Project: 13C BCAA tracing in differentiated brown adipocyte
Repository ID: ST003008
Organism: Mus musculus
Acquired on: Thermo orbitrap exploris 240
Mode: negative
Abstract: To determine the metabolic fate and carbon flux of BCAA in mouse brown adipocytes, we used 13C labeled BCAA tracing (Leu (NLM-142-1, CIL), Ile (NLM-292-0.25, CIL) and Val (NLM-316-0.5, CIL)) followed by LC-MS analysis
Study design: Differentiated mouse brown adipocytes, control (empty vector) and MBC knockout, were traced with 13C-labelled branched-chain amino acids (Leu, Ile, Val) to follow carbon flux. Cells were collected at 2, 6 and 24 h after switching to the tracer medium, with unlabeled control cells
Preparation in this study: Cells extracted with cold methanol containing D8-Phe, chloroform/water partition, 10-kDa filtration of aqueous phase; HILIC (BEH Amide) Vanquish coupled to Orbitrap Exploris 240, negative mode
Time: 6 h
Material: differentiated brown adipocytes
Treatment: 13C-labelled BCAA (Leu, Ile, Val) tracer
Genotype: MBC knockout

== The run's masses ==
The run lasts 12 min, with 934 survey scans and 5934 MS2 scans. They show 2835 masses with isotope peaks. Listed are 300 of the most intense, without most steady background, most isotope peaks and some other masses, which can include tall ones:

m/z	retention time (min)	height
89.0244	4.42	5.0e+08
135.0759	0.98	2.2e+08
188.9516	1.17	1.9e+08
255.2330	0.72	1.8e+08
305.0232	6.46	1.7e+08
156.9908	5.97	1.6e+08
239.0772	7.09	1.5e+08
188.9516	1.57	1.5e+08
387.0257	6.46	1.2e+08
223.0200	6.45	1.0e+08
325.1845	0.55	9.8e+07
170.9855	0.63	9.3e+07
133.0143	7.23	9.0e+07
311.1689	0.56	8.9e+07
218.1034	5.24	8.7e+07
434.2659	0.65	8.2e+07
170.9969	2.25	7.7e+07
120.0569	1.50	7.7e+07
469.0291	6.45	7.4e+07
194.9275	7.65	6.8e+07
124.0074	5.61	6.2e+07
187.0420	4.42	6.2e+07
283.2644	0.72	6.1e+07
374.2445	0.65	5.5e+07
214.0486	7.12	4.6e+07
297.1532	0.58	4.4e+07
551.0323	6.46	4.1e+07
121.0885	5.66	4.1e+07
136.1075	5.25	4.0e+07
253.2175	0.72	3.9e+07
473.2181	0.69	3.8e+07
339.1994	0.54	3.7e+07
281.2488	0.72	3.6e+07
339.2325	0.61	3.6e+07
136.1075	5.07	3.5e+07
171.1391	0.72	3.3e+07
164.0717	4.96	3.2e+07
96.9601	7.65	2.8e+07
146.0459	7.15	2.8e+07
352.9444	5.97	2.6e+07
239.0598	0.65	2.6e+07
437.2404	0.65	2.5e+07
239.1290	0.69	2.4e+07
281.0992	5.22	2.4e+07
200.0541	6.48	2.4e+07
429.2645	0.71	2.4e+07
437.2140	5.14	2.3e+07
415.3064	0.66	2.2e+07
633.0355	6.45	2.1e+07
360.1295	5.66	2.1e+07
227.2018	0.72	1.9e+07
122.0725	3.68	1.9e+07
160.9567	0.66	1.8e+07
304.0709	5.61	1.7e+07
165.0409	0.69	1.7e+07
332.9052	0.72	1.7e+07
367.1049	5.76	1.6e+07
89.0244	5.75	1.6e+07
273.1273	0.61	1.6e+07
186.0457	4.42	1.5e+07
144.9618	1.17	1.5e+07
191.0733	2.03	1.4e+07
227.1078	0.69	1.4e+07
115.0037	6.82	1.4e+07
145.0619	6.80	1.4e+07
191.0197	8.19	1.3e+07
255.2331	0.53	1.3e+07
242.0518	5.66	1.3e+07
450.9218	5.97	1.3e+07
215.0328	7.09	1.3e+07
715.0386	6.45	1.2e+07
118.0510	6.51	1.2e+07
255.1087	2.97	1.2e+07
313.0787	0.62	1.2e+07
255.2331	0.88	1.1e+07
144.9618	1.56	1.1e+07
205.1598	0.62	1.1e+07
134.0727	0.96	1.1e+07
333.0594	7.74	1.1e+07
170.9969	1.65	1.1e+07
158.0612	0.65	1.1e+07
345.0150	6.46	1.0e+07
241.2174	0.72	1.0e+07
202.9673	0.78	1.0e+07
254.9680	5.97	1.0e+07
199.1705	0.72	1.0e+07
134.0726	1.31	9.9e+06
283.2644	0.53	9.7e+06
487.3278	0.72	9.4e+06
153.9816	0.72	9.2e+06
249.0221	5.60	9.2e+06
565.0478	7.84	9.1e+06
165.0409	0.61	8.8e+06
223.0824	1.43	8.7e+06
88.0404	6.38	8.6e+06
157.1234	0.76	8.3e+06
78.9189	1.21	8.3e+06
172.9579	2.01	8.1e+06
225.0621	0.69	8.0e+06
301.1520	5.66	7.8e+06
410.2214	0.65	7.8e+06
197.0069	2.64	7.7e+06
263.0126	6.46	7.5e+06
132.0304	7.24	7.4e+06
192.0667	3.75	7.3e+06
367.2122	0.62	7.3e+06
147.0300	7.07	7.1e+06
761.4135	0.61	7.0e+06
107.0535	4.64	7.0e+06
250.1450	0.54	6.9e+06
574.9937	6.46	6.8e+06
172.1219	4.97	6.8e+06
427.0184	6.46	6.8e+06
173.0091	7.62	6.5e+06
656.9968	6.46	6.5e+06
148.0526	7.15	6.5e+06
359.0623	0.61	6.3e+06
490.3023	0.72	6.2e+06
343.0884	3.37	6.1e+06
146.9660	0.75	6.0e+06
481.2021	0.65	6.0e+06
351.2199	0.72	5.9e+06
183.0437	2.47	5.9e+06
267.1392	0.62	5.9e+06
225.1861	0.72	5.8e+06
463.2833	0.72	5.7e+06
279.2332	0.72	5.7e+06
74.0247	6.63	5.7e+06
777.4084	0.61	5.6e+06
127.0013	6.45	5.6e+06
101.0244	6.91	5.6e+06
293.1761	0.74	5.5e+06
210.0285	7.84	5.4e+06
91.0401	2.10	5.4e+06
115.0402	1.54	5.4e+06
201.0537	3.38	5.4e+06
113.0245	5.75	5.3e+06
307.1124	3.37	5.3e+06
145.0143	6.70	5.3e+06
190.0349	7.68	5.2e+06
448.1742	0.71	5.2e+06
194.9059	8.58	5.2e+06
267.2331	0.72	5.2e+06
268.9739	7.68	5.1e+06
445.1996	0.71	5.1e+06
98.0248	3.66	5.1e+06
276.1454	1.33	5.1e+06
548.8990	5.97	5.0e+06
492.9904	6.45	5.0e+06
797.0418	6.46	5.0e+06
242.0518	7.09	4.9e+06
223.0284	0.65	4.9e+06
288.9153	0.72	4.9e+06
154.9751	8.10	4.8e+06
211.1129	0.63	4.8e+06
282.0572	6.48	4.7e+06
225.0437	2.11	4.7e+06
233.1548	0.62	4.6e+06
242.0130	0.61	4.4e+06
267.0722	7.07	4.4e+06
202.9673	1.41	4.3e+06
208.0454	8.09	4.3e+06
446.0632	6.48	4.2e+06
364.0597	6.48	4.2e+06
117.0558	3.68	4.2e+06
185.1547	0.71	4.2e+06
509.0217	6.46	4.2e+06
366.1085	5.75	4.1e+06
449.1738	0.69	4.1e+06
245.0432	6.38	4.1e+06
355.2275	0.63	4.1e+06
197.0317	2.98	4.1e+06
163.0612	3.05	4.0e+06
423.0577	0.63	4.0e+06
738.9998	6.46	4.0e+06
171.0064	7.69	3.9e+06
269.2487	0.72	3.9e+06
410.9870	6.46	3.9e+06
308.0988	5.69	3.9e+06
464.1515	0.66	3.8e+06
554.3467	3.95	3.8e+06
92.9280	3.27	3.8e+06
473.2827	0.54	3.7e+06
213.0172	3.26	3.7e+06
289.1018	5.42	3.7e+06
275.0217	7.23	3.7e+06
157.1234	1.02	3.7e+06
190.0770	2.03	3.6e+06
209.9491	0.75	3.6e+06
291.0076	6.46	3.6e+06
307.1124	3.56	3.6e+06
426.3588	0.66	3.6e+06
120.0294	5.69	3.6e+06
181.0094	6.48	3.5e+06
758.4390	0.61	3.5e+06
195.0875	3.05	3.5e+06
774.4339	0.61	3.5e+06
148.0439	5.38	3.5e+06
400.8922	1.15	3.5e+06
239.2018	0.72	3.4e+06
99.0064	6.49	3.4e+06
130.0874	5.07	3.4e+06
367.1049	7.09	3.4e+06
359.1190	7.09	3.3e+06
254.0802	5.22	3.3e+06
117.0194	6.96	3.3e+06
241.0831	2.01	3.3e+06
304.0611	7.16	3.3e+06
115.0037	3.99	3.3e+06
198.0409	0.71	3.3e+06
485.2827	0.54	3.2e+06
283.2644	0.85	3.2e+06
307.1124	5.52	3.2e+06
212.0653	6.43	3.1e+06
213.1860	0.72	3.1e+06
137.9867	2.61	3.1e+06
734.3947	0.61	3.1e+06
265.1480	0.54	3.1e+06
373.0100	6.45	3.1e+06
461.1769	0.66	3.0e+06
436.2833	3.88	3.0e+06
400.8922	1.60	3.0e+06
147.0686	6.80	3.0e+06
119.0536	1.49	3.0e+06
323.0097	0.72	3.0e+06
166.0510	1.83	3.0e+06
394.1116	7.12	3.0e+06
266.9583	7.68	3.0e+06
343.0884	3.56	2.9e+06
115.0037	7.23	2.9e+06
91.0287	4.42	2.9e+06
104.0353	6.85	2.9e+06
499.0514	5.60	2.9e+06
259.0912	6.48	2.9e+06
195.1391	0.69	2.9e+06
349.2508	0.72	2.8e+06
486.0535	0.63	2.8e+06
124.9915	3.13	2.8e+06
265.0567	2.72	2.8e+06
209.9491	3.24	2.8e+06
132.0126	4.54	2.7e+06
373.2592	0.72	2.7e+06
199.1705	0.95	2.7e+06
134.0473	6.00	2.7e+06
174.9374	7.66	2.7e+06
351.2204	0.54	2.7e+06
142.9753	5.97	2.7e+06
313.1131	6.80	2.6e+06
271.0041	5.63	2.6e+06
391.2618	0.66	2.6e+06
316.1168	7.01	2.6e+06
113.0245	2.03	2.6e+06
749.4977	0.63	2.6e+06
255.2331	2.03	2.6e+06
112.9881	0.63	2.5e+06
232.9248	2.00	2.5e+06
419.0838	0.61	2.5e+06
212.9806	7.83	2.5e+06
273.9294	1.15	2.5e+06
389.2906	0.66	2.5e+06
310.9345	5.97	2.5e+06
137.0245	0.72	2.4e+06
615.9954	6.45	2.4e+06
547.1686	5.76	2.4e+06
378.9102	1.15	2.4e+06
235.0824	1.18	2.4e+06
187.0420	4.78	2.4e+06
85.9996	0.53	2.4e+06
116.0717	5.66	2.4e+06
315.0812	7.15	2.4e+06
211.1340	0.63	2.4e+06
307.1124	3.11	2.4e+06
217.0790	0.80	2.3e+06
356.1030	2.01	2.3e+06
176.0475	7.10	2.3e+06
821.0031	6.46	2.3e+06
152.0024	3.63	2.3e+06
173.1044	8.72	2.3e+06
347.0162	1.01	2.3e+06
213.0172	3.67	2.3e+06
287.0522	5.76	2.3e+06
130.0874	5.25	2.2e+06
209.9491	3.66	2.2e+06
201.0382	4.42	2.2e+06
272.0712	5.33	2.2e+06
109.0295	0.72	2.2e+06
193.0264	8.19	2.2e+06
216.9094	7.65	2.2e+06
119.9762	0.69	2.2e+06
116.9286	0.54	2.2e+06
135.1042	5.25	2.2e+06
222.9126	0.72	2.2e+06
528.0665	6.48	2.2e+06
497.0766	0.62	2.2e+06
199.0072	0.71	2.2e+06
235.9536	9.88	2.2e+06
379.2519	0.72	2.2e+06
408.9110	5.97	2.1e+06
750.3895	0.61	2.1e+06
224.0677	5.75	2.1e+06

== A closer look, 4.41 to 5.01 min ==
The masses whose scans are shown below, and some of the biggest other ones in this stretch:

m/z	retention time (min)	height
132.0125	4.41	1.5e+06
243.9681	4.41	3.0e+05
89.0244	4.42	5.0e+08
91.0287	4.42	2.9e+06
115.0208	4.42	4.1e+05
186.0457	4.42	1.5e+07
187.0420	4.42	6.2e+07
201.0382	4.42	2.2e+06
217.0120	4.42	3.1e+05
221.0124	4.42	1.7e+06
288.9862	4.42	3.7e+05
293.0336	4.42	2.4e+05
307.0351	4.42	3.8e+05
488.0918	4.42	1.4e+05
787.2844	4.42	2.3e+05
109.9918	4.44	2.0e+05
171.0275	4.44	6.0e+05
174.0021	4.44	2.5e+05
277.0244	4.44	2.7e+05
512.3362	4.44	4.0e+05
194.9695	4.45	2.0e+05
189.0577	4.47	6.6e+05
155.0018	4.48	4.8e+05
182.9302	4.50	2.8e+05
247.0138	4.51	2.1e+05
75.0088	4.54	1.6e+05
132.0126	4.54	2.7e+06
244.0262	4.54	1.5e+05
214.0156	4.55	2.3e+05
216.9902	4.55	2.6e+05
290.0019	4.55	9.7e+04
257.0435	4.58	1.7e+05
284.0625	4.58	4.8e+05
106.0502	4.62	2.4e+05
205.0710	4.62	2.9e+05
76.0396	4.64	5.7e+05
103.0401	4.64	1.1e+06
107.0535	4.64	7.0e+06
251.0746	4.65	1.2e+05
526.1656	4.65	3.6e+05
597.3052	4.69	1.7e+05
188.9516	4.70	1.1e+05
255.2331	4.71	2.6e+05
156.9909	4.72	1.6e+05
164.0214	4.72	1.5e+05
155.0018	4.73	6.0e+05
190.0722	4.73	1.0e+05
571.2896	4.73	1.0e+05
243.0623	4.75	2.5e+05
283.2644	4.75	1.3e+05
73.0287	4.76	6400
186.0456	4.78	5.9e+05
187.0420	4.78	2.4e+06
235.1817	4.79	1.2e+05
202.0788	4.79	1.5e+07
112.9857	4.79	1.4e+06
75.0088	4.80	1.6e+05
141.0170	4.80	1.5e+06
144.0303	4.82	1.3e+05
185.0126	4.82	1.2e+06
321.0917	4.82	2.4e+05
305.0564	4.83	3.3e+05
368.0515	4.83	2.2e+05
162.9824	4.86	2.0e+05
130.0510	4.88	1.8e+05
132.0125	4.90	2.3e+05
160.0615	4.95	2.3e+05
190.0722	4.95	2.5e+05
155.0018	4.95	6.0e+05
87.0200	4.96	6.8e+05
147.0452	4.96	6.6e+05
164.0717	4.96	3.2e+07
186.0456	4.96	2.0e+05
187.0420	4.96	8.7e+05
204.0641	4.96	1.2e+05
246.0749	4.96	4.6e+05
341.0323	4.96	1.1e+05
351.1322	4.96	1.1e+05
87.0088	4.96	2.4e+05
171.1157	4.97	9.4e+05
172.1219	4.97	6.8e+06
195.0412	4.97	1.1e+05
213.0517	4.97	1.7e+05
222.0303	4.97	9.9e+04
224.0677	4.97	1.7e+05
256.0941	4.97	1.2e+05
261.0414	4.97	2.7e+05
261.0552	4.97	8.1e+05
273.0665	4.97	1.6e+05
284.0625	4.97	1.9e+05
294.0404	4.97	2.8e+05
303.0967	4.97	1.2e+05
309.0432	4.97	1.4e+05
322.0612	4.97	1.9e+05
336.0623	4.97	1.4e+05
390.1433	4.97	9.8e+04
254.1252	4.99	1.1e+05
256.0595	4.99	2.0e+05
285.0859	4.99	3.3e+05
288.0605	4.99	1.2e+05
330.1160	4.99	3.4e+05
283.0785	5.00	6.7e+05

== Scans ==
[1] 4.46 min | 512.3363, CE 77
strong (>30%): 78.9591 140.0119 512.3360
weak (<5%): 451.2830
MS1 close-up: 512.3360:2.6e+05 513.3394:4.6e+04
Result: Tentative formulas, best first: C24H51NO8P-, score 0.90. Assuming C24H51NO8P-: fragment formulas: 451.2830 C22H44O7P-, 140.0119 C2H7NO4P-, 78.9591 O3P-. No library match.

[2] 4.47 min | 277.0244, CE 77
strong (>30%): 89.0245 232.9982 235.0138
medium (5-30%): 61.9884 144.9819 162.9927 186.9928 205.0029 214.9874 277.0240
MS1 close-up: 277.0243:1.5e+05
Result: Mass differences fit C2H2O to 235.0138, C5H8O4 to 144.9819. Small ions: 89.0245 C3H5O3-. Often a marker: 89.0245 (lactate); isomers are possible. No formula scored well. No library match.

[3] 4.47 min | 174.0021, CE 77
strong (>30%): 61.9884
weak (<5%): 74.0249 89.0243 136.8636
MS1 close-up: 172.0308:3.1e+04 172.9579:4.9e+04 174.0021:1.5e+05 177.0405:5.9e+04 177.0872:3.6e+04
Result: Reads as inorganic or metal-containing ion. (p = 0.80)

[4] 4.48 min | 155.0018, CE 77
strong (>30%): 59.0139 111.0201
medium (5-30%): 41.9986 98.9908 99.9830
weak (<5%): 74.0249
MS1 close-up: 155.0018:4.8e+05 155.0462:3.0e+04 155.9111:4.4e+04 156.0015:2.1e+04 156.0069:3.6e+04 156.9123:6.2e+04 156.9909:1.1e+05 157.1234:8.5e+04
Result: Best ion formula, uncertain: C3H7O5S-. A better scan would help confirm this. (p = 0.72)

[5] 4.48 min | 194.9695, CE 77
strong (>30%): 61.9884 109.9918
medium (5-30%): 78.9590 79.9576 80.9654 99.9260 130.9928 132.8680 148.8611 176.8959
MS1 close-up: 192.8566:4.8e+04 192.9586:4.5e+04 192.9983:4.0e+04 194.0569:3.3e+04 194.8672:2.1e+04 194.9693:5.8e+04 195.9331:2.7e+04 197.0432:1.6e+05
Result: Reads as inorganic or metal-containing ion. (p = 0.65)

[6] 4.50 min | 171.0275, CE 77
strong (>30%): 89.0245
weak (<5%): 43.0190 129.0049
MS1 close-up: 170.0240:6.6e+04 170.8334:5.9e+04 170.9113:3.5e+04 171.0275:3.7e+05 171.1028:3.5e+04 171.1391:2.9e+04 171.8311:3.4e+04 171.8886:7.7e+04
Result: Ion C5H8NaO5-, likely [M-H+HCOONa]- of C4H8O3; structure open. Another ion of the same compound would help confirm this. (p = 0.89)

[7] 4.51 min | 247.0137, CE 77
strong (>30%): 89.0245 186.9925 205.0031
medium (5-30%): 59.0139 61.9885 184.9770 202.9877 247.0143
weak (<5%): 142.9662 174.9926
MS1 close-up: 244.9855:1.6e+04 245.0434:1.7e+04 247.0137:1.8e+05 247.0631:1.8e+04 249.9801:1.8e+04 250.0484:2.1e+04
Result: Mass differences fit C2H2O to 205.0031, C2H4O2 to 186.9925. Small ions: 89.0245 C3H5O3-, 59.0139 C2H3O2-. Often a marker: 89.0245 (lactate); isomers are possible. No formula scored well. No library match.

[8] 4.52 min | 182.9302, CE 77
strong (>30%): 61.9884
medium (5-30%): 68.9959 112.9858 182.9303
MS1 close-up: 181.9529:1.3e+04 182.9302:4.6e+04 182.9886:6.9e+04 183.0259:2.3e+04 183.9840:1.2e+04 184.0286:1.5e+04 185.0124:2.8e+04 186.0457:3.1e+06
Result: Reads as inorganic or metal-containing ion. (p = 0.80) The spectrum may be mixed.

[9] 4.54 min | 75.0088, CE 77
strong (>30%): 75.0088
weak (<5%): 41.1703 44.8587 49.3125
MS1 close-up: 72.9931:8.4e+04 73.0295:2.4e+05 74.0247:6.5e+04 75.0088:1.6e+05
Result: Ion formula C2H3O3-; adduct and structure open. A better scan would help confirm this.

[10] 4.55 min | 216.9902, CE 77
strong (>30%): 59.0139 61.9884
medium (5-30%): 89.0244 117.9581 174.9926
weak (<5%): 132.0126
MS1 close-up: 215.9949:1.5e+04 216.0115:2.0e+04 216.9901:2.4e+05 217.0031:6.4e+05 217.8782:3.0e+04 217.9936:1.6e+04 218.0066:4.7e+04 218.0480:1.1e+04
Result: Small ions: 89.0244 C3H5O3-, 59.0139 C2H3O2-. No formula scored well. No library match. The spectrum may be mixed.

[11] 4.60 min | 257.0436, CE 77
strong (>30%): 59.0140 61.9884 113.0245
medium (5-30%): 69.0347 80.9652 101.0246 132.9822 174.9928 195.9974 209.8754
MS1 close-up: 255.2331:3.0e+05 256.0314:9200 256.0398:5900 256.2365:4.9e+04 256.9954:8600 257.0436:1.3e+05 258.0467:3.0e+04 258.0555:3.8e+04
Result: Small ions: 113.0245 C5H5O3-, 101.0246 C4H5O3-, 69.0347 C4H5O-, 59.0140 C2H3O2-. Often a marker: 113.0245 (hexuronic acid or hexose fragment); isomers are possible. No formula scored well. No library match.

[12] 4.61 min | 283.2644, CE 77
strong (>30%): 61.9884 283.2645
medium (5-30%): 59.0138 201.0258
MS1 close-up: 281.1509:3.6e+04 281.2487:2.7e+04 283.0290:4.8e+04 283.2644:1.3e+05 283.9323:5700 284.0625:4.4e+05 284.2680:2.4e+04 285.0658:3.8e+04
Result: Best ion formula, uncertain: C18H35O2-. Much of the strong signal is not assigned to this ion.

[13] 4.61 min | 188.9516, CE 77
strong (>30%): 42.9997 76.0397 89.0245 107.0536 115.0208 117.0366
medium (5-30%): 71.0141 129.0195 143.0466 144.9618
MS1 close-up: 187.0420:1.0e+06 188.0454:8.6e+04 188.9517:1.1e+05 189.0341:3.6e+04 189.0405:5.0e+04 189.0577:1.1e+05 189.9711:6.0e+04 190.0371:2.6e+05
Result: Assigned ions: 144.9618 C6H3Cl2-, 71.0141 C3H3O2-. Ion formula C7H3Cl2O2-; adduct and structure open. Much of the strong signal is not assigned to this ion. The spectrum may be mixed.

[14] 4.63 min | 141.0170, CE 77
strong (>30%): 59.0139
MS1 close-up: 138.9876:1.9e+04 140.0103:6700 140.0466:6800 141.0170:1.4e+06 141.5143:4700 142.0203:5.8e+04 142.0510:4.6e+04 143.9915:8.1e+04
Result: Ion C4H6NaO4-, likely [M+Na-2H]- of C4H8O4; structure open. Another ion of the same compound would help confirm this. (p = 0.92)

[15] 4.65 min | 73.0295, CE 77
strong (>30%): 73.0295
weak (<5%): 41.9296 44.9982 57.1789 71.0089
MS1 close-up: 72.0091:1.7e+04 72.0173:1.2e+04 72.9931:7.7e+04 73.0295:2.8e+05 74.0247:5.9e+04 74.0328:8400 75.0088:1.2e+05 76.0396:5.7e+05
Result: Mass differences fit C2H4 to 44.9982. Ion formula C3H5O2-; adduct and structure open. (p = 1.00).
Ranked candidates for C3H6O2 [M-H]-: propionate, CCC(=O)O (0.28); something else (0.72)

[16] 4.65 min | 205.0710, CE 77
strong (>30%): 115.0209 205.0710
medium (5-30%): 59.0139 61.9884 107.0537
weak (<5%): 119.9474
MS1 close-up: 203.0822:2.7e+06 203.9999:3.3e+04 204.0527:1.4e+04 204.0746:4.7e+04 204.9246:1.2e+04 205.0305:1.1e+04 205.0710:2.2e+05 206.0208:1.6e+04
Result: Mass differences fit C6H10O4 to 59.0139. Small ions: 59.0139 C2H3O2-. No formula scored well. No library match.

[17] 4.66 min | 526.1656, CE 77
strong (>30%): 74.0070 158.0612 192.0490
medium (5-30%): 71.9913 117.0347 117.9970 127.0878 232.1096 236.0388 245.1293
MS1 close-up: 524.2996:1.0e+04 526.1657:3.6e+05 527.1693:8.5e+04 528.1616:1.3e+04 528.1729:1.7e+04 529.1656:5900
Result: Assigned product ions: 192.0490 C10H10NOS-, 74.0070 C2H4NS-. Ion C26H28N3O7S-, likely [M-H]- of C26H29N3O7S; structure open. (p = 0.76)

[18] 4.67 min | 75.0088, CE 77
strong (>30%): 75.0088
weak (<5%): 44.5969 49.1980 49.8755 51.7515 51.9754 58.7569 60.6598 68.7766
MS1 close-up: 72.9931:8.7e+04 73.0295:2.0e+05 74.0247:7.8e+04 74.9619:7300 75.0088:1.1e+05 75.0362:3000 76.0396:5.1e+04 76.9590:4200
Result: Ion formula C2H3O3-; adduct and structure open. A better scan would help confirm this.

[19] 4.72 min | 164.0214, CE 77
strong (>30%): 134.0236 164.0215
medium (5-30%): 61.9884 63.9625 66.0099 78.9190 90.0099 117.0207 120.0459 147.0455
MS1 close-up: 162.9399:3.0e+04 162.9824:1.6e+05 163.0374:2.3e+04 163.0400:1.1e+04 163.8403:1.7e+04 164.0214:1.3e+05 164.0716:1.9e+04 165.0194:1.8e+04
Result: Ion formula C5H2N5O2-; adduct and structure open.

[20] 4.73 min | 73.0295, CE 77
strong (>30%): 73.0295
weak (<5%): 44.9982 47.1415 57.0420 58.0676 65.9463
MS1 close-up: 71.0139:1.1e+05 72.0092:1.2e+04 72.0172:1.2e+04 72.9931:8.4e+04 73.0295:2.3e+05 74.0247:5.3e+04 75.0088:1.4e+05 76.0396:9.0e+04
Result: Mass differences fit C2H4 to 44.9982. Ion formula C3H5O2-; adduct and structure open.

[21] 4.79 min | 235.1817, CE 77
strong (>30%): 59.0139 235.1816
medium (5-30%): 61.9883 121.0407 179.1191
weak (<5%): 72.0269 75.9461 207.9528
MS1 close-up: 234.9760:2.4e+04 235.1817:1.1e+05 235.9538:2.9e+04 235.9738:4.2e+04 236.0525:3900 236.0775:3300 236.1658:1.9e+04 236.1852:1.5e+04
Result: Mass differences fit C4H8 to 179.1191. No formula scored well. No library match.

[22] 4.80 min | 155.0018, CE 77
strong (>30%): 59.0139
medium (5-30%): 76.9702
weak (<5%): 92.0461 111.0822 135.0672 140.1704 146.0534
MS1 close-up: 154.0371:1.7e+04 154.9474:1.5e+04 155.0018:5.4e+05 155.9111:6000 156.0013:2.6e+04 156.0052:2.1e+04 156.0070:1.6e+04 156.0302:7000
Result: Best ion formula, uncertain: C3H7O5S-. A better scan would help confirm this. (p = 0.82)

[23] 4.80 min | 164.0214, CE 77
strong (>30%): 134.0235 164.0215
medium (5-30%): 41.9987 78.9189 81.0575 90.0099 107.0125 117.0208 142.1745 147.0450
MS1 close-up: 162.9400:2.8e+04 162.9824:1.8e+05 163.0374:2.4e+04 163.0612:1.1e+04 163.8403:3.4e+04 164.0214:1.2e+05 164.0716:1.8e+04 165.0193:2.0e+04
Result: Fragment formulas: 90.0099 C4N3-, 41.9987 CNO-. Ion formula C5H2N5O2-; adduct and structure open.

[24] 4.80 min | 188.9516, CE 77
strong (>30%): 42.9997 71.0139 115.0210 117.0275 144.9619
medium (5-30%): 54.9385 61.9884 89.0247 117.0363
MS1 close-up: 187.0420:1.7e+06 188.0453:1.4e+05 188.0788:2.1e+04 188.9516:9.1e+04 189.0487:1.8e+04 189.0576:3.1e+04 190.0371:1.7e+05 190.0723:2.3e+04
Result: Mass differences fit CO2 to 144.9619. Assigned ions: 144.9619 C6H3Cl2-, 71.0139 C3H3O2-. Ion formula C7H3Cl2O2-; adduct and structure open.

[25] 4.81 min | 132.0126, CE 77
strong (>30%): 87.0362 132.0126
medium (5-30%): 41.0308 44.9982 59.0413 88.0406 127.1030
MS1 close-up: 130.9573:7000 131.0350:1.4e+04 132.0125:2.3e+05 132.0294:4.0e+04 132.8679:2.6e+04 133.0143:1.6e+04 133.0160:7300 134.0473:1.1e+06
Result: Ion formula C4H6NO2S-; adduct and structure open. A better scan would help confirm this. Much of the strong signal is not assigned to this ion.

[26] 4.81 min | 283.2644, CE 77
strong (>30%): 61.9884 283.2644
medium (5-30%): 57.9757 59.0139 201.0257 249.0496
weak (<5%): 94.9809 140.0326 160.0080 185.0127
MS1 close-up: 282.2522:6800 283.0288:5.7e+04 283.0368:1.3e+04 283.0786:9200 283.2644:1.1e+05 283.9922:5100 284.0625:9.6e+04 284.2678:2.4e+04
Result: Best ion formula, uncertain: C18H35O2-.

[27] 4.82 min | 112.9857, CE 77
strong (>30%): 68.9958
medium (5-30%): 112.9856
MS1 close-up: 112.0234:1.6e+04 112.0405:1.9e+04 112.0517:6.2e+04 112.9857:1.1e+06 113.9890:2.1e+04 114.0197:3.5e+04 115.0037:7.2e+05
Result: Mass differences fit CO2 to 68.9958. [M-H]- of C2HF3O2, probably Trifluoroacetic acid, O=C(O)C(F)(F)F. (p = 0.82).
Ranked candidates for C2HF3O2 [M-H]-: Trifluoroacetic acid, O=C(O)C(F)(F)F (0.82); something else (0.18)

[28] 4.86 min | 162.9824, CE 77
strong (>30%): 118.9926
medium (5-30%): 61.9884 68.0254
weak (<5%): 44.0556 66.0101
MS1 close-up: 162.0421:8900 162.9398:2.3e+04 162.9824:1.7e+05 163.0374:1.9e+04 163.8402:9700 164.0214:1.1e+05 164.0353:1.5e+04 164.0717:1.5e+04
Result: Mass differences fit CO2 to 118.9926. Best ion formula, uncertain: C3F5O2-. (p = 0.87)

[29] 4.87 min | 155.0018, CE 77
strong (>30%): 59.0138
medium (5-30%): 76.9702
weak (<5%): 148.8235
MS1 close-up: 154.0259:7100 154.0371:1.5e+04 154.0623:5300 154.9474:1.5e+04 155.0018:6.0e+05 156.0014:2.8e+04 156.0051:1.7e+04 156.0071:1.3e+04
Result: Best ion formula, uncertain: C3H7O5S-. A better scan would help confirm this. (p = 0.87)

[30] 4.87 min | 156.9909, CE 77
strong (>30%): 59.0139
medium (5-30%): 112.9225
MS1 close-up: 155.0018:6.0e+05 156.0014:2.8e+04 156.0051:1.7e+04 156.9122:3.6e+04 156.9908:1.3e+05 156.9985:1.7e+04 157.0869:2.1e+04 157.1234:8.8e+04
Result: Mass differences fit H3PO4 to 59.0139. Small ions: 59.0139 C2H3O2-. No formula scored well. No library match. The spectrum may be mixed.

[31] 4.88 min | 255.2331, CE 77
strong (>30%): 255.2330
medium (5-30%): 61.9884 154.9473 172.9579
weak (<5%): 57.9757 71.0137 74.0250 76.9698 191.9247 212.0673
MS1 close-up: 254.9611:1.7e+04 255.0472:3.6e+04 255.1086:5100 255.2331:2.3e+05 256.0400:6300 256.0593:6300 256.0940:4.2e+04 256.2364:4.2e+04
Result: Ion formula C16H31O2-; adduct and structure open.

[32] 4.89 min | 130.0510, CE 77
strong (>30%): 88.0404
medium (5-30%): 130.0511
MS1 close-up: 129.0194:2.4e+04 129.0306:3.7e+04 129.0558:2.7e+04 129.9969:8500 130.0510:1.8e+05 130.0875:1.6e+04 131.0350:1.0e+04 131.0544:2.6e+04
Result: Mass differences fit C2H2O to 88.0404. [M-H]- of C5H9NO3, probably N-acetylalanine, CC(=O)NC(C)C(=O)O. (p = 0.80). Class: Carboxylic acids and derivatives.
Ranked candidates for C5H9NO3 [M-H]-: N-acetylalanine, CC(=O)NC(C)C(=O)O (0.80); something else (0.20)

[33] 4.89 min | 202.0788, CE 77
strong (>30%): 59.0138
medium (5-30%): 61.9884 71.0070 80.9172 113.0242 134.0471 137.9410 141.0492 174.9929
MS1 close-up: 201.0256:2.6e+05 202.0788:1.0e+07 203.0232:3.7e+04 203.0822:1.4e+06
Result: No formula scored well. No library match.

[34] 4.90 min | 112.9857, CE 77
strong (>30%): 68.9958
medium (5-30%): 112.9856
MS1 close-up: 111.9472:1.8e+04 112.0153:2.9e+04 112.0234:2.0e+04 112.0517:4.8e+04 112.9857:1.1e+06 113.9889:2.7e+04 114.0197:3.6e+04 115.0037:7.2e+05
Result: Mass differences fit CO2 to 68.9958. [M-H]- of C2HF3O2, probably Trifluoroacetic acid, O=C(O)C(F)(F)F. (p = 0.82). Class: Carboxylic acids and derivatives.
Ranked candidates for C2HF3O2 [M-H]-: Trifluoroacetic acid, O=C(O)C(F)(F)F (0.82); something else (0.18)

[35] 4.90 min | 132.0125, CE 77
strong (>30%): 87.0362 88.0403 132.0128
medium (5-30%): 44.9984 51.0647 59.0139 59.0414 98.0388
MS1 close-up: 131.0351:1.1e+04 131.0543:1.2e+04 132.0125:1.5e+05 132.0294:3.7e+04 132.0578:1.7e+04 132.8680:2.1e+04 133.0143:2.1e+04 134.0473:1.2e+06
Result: Fragment formulas: 88.0403 C3H6NO2-, 44.9984 CHO2-. Best ion formula, uncertain: C4H6NO2S-.

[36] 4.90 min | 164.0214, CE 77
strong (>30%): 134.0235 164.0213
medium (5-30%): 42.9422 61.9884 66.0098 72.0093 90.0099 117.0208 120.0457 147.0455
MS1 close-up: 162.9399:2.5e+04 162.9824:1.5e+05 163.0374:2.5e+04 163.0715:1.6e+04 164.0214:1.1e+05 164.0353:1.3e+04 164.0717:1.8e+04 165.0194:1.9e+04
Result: Ion formula C5H2N5O2-; adduct and structure open.

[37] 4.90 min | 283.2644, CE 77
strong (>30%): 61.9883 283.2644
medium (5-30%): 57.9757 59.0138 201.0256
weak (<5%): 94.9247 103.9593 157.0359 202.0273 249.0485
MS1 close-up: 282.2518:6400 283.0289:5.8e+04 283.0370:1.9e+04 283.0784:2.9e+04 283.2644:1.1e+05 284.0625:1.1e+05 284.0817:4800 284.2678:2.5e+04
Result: Best ion formula, uncertain: C18H35O2-. The spectrum may be mixed.

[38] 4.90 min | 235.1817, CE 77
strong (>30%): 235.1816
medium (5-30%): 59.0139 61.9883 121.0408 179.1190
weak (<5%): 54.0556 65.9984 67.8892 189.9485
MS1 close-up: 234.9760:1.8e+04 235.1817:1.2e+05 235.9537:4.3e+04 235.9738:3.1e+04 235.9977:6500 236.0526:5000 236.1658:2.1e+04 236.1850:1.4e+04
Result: Mass differences fit C4H8 to 179.1190. No formula scored well. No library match.

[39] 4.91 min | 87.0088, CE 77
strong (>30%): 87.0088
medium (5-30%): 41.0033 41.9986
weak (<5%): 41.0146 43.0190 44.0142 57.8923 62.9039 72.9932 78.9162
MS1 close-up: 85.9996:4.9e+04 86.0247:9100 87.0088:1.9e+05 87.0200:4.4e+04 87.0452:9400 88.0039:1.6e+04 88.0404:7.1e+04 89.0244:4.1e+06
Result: Mass differences fit CO2 to 43.0190, CH2O2 to 41.0033. Fragment formulas: 72.9932 C2HO3-, 43.0190 C2H3O-, 41.0033 C2HO-. Ion formula C3H3O3-; adduct and structure open.

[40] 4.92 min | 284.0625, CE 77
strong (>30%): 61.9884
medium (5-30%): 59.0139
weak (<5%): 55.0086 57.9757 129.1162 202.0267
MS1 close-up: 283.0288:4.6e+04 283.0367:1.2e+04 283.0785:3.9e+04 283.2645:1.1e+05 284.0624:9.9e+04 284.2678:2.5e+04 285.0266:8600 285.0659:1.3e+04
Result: Best ion formula, uncertain: C8H14NO10-. (p = 0.60)

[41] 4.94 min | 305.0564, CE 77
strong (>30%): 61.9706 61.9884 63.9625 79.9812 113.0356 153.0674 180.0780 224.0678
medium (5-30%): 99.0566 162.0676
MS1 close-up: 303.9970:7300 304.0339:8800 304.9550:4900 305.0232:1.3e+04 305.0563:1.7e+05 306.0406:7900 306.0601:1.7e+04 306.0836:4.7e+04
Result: Assigned ions: 180.0780 C8H10N3O2-, 113.0356 C4H5N2O2-. Best ion formula, uncertain: C9H13N4O6S-. (p = 0.81)

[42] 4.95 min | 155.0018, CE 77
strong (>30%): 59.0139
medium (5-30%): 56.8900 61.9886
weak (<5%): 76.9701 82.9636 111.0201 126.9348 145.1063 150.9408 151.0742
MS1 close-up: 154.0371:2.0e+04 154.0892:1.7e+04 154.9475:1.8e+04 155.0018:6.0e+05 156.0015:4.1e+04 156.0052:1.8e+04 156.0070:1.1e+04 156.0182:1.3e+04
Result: Best ion formula, uncertain: C3H7O5S-. A better scan would help confirm this. (p = 0.87)

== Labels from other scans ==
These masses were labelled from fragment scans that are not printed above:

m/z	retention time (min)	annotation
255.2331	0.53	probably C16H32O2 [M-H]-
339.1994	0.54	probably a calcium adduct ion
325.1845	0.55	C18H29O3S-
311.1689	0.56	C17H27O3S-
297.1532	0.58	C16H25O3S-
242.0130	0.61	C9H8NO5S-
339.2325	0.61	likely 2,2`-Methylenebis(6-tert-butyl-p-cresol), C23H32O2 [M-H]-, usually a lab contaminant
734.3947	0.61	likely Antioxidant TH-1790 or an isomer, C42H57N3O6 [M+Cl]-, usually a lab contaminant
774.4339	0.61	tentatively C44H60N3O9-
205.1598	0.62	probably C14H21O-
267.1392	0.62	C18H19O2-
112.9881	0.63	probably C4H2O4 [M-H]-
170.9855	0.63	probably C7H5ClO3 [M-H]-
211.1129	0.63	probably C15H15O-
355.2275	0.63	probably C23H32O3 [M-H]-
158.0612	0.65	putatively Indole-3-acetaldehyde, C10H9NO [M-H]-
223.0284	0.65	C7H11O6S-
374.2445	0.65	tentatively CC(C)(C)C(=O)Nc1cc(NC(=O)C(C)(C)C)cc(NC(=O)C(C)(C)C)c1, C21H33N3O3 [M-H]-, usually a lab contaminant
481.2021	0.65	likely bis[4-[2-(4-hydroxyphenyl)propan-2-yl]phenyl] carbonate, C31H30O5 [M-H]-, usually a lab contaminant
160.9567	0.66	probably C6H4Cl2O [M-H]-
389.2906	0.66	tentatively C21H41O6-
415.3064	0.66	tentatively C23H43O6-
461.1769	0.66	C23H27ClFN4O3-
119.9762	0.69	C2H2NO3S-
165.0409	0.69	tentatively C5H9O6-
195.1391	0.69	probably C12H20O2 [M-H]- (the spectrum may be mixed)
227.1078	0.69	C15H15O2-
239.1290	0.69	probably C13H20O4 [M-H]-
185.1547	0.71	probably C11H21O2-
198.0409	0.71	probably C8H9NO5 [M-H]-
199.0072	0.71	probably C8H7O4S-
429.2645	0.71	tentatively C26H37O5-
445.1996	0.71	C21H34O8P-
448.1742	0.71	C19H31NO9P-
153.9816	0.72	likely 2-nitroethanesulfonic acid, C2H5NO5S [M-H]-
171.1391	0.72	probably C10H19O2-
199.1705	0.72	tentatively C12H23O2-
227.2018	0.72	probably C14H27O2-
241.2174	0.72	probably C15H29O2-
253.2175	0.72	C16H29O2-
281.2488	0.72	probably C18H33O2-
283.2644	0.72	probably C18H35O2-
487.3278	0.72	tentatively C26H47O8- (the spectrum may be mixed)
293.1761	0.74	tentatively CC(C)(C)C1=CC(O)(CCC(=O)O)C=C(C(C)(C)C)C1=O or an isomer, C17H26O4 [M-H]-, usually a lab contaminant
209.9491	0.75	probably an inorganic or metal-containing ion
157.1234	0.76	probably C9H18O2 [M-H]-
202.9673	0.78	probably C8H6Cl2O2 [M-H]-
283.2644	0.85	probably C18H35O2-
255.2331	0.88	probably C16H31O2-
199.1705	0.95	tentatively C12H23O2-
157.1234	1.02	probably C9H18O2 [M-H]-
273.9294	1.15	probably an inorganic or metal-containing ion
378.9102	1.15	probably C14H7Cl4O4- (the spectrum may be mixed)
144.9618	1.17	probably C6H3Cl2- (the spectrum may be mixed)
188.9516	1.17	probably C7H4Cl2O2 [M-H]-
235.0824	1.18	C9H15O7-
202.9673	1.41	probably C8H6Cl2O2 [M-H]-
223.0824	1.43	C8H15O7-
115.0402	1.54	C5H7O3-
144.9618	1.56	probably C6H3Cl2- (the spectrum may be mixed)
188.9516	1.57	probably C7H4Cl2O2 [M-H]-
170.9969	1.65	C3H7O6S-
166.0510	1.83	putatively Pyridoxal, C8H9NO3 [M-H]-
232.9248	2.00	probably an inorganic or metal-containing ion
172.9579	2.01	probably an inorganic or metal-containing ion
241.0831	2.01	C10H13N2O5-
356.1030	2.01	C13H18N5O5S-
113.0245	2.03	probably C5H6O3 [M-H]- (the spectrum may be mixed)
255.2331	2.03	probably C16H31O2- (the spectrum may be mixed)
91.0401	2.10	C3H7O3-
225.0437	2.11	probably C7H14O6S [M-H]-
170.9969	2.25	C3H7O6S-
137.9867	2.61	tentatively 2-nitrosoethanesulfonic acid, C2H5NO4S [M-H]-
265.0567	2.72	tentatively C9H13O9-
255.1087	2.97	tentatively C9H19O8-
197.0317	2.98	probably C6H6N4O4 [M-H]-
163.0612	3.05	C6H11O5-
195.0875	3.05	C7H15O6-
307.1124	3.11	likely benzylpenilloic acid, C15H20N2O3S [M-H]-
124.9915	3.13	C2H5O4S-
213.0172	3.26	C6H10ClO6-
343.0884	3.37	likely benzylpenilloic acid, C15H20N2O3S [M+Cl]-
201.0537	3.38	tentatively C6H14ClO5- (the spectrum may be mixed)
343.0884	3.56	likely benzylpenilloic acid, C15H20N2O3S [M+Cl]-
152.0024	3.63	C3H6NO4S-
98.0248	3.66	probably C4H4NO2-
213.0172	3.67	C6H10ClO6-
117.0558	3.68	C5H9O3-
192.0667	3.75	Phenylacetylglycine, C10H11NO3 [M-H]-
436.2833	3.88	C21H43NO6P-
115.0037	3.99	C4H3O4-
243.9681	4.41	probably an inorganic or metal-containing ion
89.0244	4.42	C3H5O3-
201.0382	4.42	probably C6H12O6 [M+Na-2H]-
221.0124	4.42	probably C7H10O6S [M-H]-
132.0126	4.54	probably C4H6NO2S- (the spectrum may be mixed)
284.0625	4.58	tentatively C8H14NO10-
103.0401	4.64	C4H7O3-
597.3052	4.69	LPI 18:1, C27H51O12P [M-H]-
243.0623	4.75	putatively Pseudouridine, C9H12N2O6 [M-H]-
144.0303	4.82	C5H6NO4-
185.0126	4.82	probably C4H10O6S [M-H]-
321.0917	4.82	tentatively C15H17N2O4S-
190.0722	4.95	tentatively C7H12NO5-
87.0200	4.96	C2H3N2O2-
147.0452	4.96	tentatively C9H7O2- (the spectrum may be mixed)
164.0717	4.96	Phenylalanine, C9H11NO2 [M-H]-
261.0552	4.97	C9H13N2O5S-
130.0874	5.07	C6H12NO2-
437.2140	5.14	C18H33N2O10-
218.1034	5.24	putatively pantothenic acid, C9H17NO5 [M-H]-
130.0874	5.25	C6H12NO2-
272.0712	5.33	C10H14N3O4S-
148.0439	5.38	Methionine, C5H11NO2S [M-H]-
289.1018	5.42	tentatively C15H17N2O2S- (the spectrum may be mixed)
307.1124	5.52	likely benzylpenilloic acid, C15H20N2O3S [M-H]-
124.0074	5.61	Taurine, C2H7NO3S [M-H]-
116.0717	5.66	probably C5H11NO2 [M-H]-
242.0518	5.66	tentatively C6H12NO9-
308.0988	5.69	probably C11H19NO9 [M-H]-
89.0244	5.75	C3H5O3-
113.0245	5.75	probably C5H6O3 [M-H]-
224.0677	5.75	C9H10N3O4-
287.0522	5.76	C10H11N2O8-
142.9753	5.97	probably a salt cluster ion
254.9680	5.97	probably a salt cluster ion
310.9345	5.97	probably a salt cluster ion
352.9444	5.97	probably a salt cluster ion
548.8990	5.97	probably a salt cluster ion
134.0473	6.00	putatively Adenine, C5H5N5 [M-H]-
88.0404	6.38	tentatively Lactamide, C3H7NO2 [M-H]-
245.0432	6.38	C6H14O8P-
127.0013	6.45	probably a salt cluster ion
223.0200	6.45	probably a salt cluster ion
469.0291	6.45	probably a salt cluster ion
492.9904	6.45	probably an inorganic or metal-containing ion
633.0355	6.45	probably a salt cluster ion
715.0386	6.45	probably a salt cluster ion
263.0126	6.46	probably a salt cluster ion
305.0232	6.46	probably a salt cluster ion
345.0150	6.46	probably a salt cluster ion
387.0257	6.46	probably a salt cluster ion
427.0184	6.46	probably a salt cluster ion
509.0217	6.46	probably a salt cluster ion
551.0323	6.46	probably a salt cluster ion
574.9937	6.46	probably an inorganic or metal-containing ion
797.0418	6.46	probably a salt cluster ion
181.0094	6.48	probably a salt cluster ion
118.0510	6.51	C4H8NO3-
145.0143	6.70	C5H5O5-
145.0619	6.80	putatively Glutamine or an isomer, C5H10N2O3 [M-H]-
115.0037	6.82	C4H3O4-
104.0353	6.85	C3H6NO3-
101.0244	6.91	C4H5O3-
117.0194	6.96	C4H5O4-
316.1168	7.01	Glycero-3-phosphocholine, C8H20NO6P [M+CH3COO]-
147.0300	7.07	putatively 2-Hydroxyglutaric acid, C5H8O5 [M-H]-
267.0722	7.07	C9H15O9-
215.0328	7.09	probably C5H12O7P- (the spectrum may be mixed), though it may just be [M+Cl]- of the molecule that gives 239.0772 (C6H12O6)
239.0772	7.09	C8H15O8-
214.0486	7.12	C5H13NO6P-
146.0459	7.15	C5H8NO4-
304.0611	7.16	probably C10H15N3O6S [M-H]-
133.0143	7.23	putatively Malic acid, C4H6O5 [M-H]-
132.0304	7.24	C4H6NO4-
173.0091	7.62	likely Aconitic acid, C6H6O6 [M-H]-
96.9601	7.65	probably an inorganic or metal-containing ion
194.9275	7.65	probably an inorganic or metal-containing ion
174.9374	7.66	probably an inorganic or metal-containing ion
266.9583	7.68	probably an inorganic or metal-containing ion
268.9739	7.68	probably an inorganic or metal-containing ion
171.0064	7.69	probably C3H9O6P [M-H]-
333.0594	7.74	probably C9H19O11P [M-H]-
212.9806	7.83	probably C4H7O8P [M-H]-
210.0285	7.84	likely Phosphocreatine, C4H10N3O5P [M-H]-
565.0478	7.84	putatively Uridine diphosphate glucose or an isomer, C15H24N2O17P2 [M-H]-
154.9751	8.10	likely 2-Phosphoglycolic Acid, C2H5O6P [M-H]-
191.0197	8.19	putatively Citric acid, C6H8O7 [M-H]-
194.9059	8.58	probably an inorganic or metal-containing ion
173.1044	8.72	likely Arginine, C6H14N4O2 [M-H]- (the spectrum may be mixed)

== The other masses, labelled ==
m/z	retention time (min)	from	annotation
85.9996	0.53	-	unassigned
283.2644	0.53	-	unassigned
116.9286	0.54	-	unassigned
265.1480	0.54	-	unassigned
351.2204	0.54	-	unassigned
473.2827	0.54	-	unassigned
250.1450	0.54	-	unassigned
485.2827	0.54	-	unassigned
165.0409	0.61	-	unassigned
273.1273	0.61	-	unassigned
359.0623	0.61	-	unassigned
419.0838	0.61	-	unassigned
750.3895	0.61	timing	probably [M+Cl]- of the molecule that gives 774.4339 (tentatively C42H57N3O7)
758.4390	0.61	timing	probably [M+CH3COO]- of the molecule that gives 734.3947 (likely Antioxidant TH-1790 or an isomer), usually a lab contaminant
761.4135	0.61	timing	probably [M+NO3]- of the molecule that gives 734.3947 (likely Antioxidant TH-1790 or an isomer), usually a lab contaminant
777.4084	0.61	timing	probably [M+NO3]- of the molecule that gives 774.4339 (tentatively C42H57N3O7)
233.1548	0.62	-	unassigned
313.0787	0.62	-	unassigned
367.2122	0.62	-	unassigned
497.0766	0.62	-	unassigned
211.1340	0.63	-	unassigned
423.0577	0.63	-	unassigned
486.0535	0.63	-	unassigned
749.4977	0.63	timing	probably [2M-H]- of the molecule that gives 374.2445 (C21H33N3O3), usually a lab contaminant
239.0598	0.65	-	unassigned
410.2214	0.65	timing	probably [M+Cl]- of the molecule that gives 374.2445 (C21H33N3O3), usually a lab contaminant
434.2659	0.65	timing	probably [M+CH3COO]- of the molecule that gives 374.2445 (C21H33N3O3), usually a lab contaminant
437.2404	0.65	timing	probably [M+NO3]- of the molecule that gives 374.2445 (C21H33N3O3), usually a lab contaminant
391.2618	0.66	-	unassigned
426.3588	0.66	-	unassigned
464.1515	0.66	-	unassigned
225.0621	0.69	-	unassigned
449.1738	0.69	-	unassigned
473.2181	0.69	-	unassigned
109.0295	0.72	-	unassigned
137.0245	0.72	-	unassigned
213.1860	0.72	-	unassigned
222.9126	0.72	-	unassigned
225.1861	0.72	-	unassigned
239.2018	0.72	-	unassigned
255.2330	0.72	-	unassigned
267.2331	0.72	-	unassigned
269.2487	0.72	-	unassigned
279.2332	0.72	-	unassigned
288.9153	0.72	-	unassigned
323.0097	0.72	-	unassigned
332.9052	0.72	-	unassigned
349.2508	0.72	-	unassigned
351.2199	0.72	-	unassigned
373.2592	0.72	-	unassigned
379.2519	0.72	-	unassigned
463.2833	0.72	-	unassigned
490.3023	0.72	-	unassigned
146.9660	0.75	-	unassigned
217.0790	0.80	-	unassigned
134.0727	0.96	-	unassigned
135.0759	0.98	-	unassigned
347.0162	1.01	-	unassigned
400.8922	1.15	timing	probably [2M+Na-2H]- of the molecule that gives 188.9516 (C7H4Cl2O2)
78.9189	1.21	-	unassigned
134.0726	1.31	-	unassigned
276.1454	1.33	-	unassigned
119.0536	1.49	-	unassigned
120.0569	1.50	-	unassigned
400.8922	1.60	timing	probably [2M+Na-2H]- of the molecule that gives 188.9516 (C7H4Cl2O2)
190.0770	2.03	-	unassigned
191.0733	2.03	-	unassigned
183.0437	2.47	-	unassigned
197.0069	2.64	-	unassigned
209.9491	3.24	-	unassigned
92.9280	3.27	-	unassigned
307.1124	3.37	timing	probably [M-H]- of the molecule that gives 343.0884 (likely benzylpenilloic acid)
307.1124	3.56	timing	probably [M-H]- of the molecule that gives 343.0884 (likely benzylpenilloic acid)
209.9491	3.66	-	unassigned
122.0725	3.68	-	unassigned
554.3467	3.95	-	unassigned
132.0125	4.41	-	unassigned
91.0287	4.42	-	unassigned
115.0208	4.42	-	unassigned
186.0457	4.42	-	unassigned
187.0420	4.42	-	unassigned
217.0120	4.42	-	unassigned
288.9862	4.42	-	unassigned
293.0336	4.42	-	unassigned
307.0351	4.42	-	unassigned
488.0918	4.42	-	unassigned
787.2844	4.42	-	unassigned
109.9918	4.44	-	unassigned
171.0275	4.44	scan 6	probably C4H8O3 [M-H+HCOONa]-
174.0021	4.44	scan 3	probably an inorganic or metal-containing ion
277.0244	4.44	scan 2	unassigned
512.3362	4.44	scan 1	unassigned
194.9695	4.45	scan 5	probably an inorganic or metal-containing ion
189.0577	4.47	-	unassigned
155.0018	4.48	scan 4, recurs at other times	tentatively C3H7O5S- (perhaps background, or a peak's tail)
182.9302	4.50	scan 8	probably an inorganic or metal-containing ion
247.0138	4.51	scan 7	unassigned
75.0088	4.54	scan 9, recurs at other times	probably C2H3O3- (perhaps background, or a peak's tail)
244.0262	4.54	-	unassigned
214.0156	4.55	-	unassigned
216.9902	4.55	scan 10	unassigned
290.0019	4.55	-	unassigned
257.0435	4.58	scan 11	unassigned
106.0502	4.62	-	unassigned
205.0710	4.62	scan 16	unassigned
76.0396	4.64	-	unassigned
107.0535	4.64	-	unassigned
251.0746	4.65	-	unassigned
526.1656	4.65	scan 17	probably C26H29N3O7S [M-H]-
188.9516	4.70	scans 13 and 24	probably C7H3Cl2O2- (the spectrum may be mixed)
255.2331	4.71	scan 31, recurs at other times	probably C16H31O2- (perhaps background, or a peak's tail)
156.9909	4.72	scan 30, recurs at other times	unassigned (perhaps background, or a peak's tail)
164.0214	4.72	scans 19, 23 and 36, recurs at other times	probably C5H2N5O2- (perhaps background, or a peak's tail)
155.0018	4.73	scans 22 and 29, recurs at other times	tentatively C3H7O5S- (perhaps background, or a peak's tail)
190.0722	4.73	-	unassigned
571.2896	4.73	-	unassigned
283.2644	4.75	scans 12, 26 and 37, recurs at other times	tentatively C18H35O2- (the spectrum may be mixed) (perhaps background, or a peak's tail)
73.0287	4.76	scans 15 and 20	C3H5O2-
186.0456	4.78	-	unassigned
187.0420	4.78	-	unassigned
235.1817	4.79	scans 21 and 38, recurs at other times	unassigned (perhaps background, or a peak's tail)
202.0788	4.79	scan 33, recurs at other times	unassigned (perhaps background, or a peak's tail)
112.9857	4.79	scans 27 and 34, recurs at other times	likely Trifluoroacetic acid, C2HF3O2 [M-H]-, usually a lab contaminant (perhaps background, or a peak's tail)
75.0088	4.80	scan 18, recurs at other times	probably C2H3O3- (perhaps background, or a peak's tail)
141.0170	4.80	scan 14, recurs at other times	probably C4H8O4 [M+Na-2H]- (perhaps background, or a peak's tail)
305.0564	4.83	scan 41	tentatively C9H13N4O6S-
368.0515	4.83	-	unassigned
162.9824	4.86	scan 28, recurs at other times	tentatively C3F5O2- (perhaps background, or a peak's tail)
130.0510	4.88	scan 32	likely N-acetylalanine, C5H9NO3 [M-H]-
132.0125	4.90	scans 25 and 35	probably C4H6NO2S- (the spectrum may be mixed)
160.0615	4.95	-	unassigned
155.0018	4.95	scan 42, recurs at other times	tentatively C3H7O5S- (perhaps background, or a peak's tail)
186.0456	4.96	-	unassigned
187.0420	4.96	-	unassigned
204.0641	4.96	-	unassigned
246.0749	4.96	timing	probably [M-H+CH3COONa]- of the molecule that gives 164.0717 (Phenylalanine)
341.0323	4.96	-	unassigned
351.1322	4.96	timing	probably [2M+Na-2H]- of the molecule that gives 164.0717 (Phenylalanine)
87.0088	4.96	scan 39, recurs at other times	probably C3H3O3- (perhaps background, or a peak's tail)
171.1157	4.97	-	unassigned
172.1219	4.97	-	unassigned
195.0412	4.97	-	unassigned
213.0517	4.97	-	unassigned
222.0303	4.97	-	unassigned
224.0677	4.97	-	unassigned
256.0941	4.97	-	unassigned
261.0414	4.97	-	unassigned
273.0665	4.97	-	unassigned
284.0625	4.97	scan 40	tentatively C8H14NO10-
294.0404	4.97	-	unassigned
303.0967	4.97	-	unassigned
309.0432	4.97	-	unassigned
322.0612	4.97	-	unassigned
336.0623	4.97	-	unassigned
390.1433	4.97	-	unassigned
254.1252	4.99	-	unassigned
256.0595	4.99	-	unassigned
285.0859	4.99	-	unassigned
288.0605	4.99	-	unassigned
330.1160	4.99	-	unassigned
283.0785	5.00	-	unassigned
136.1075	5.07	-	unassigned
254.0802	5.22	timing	probably [M+Cl]- of the molecule that gives 218.1034 (putatively pantothenic acid)
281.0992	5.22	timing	probably [M+NO3]- of the molecule that gives 218.1034 (putatively pantothenic acid)
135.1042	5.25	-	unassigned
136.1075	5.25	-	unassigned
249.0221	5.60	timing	probably [2M-H]- of the molecule that gives 124.0074 (Taurine)
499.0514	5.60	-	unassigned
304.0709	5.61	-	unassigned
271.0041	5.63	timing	probably [2M+Na-2H]- of the molecule that gives 124.0074 (Taurine)
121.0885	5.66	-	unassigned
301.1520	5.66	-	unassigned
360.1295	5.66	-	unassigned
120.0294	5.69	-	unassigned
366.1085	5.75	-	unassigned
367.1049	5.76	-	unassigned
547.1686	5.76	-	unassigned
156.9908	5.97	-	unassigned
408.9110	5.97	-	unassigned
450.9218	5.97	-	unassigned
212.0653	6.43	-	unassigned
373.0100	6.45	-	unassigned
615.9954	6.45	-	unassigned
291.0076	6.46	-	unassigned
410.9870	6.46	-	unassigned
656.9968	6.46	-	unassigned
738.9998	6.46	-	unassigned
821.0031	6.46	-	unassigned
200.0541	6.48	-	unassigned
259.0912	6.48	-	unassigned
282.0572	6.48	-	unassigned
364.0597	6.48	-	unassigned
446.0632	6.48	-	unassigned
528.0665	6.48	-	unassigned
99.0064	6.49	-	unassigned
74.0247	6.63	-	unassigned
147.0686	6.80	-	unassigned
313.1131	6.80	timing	probably [2M+Na-2H]- of the molecule that gives 145.0619 (putatively Glutamine or an isomer)
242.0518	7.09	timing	probably [M+NO3]- of the molecule that gives 239.0772 (C6H12O6)
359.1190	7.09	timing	probably [2M-H]- of the molecule that gives 239.0772 (C6H12O6)
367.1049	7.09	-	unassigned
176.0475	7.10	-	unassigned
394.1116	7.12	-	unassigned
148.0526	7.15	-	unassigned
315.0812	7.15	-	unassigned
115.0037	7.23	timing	probably [M-H-H2O]- of the molecule that gives 133.0143 (putatively Malic acid)
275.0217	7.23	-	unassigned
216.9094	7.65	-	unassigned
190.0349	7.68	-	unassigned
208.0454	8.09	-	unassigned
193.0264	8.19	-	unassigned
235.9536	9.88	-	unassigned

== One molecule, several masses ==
- At 0.61 min, 3 masses probably come from one molecule, likely Antioxidant TH-1790 or an isomer (C42H57N3O6), usually a lab contaminant: 734.3947 [M+Cl]-, 758.4390 [M+CH3COO]- and 761.4135 [M+NO3]-.
- At 0.61 min, 3 masses probably come from one molecule, C42H57N3O7: 774.4339 [M+CH3COO]-, 750.3895 [M+Cl]- and 777.4084 [M+NO3]-.
- At 0.65 min, 5 masses probably come from one molecule, tentatively CC(C)(C)C(=O)Nc1cc(NC(=O)C(C)(C)C)cc(NC(=O)C(C)(C)C)c1 (C21H33N3O3), usually a lab contaminant: 374.2445 [M-H]-, 434.2659 [M+CH3COO]-, 410.2214 [M+Cl]-, 437.2404 [M+NO3]- and 749.4977 [2M-H]-.
- At 1.17 min, 2 masses probably come from one molecule, C7H4Cl2O2: 188.9516 [M-H]- and 400.8922 [2M+Na-2H]-.
- At 1.57 min, 2 masses probably come from one molecule, C7H4Cl2O2: 188.9516 [M-H]- and 400.8922 [2M+Na-2H]-.
- At 3.37 min, 2 masses probably come from one molecule, likely benzylpenilloic acid (C15H20N2O3S): 343.0884 [M+Cl]- and 307.1124 [M-H]-.
- At 3.56 min, 2 masses probably come from one molecule, likely benzylpenilloic acid (C15H20N2O3S): 343.0884 [M+Cl]- and 307.1124 [M-H]-.
- At 4.96 min, 3 masses probably come from one molecule, Phenylalanine (C9H11NO2): 164.0717 [M-H]-, 246.0749 [M-H+CH3COONa]- and 351.1322 [2M+Na-2H]-.
- At 5.24 min, 3 masses probably come from one molecule, putatively pantothenic acid (C9H17NO5): 218.1034 [M-H]-, 254.0802 [M+Cl]- and 281.0992 [M+NO3]-.
- At 5.61 min, 3 masses probably come from one molecule, Taurine (C2H7NO3S): 124.0074 [M-H]-, 249.0221 [2M-H]- and 271.0041 [2M+Na-2H]-.
- At 6.80 min, 2 masses probably come from one molecule, putatively Glutamine or an isomer (C5H10N2O3): 145.0619 [M-H]- and 313.1131 [2M+Na-2H]-.
- At 7.09 min, 3 masses probably come from one molecule, C6H12O6: 239.0772 [M+CH3COO]-, 242.0518 [M+NO3]- and 359.1190 [2M-H]-.
- At 7.23 min, 2 masses probably come from one molecule, putatively Malic acid (C4H6O5): 133.0143 [M-H]- and 115.0037 [M-H-H2O]-.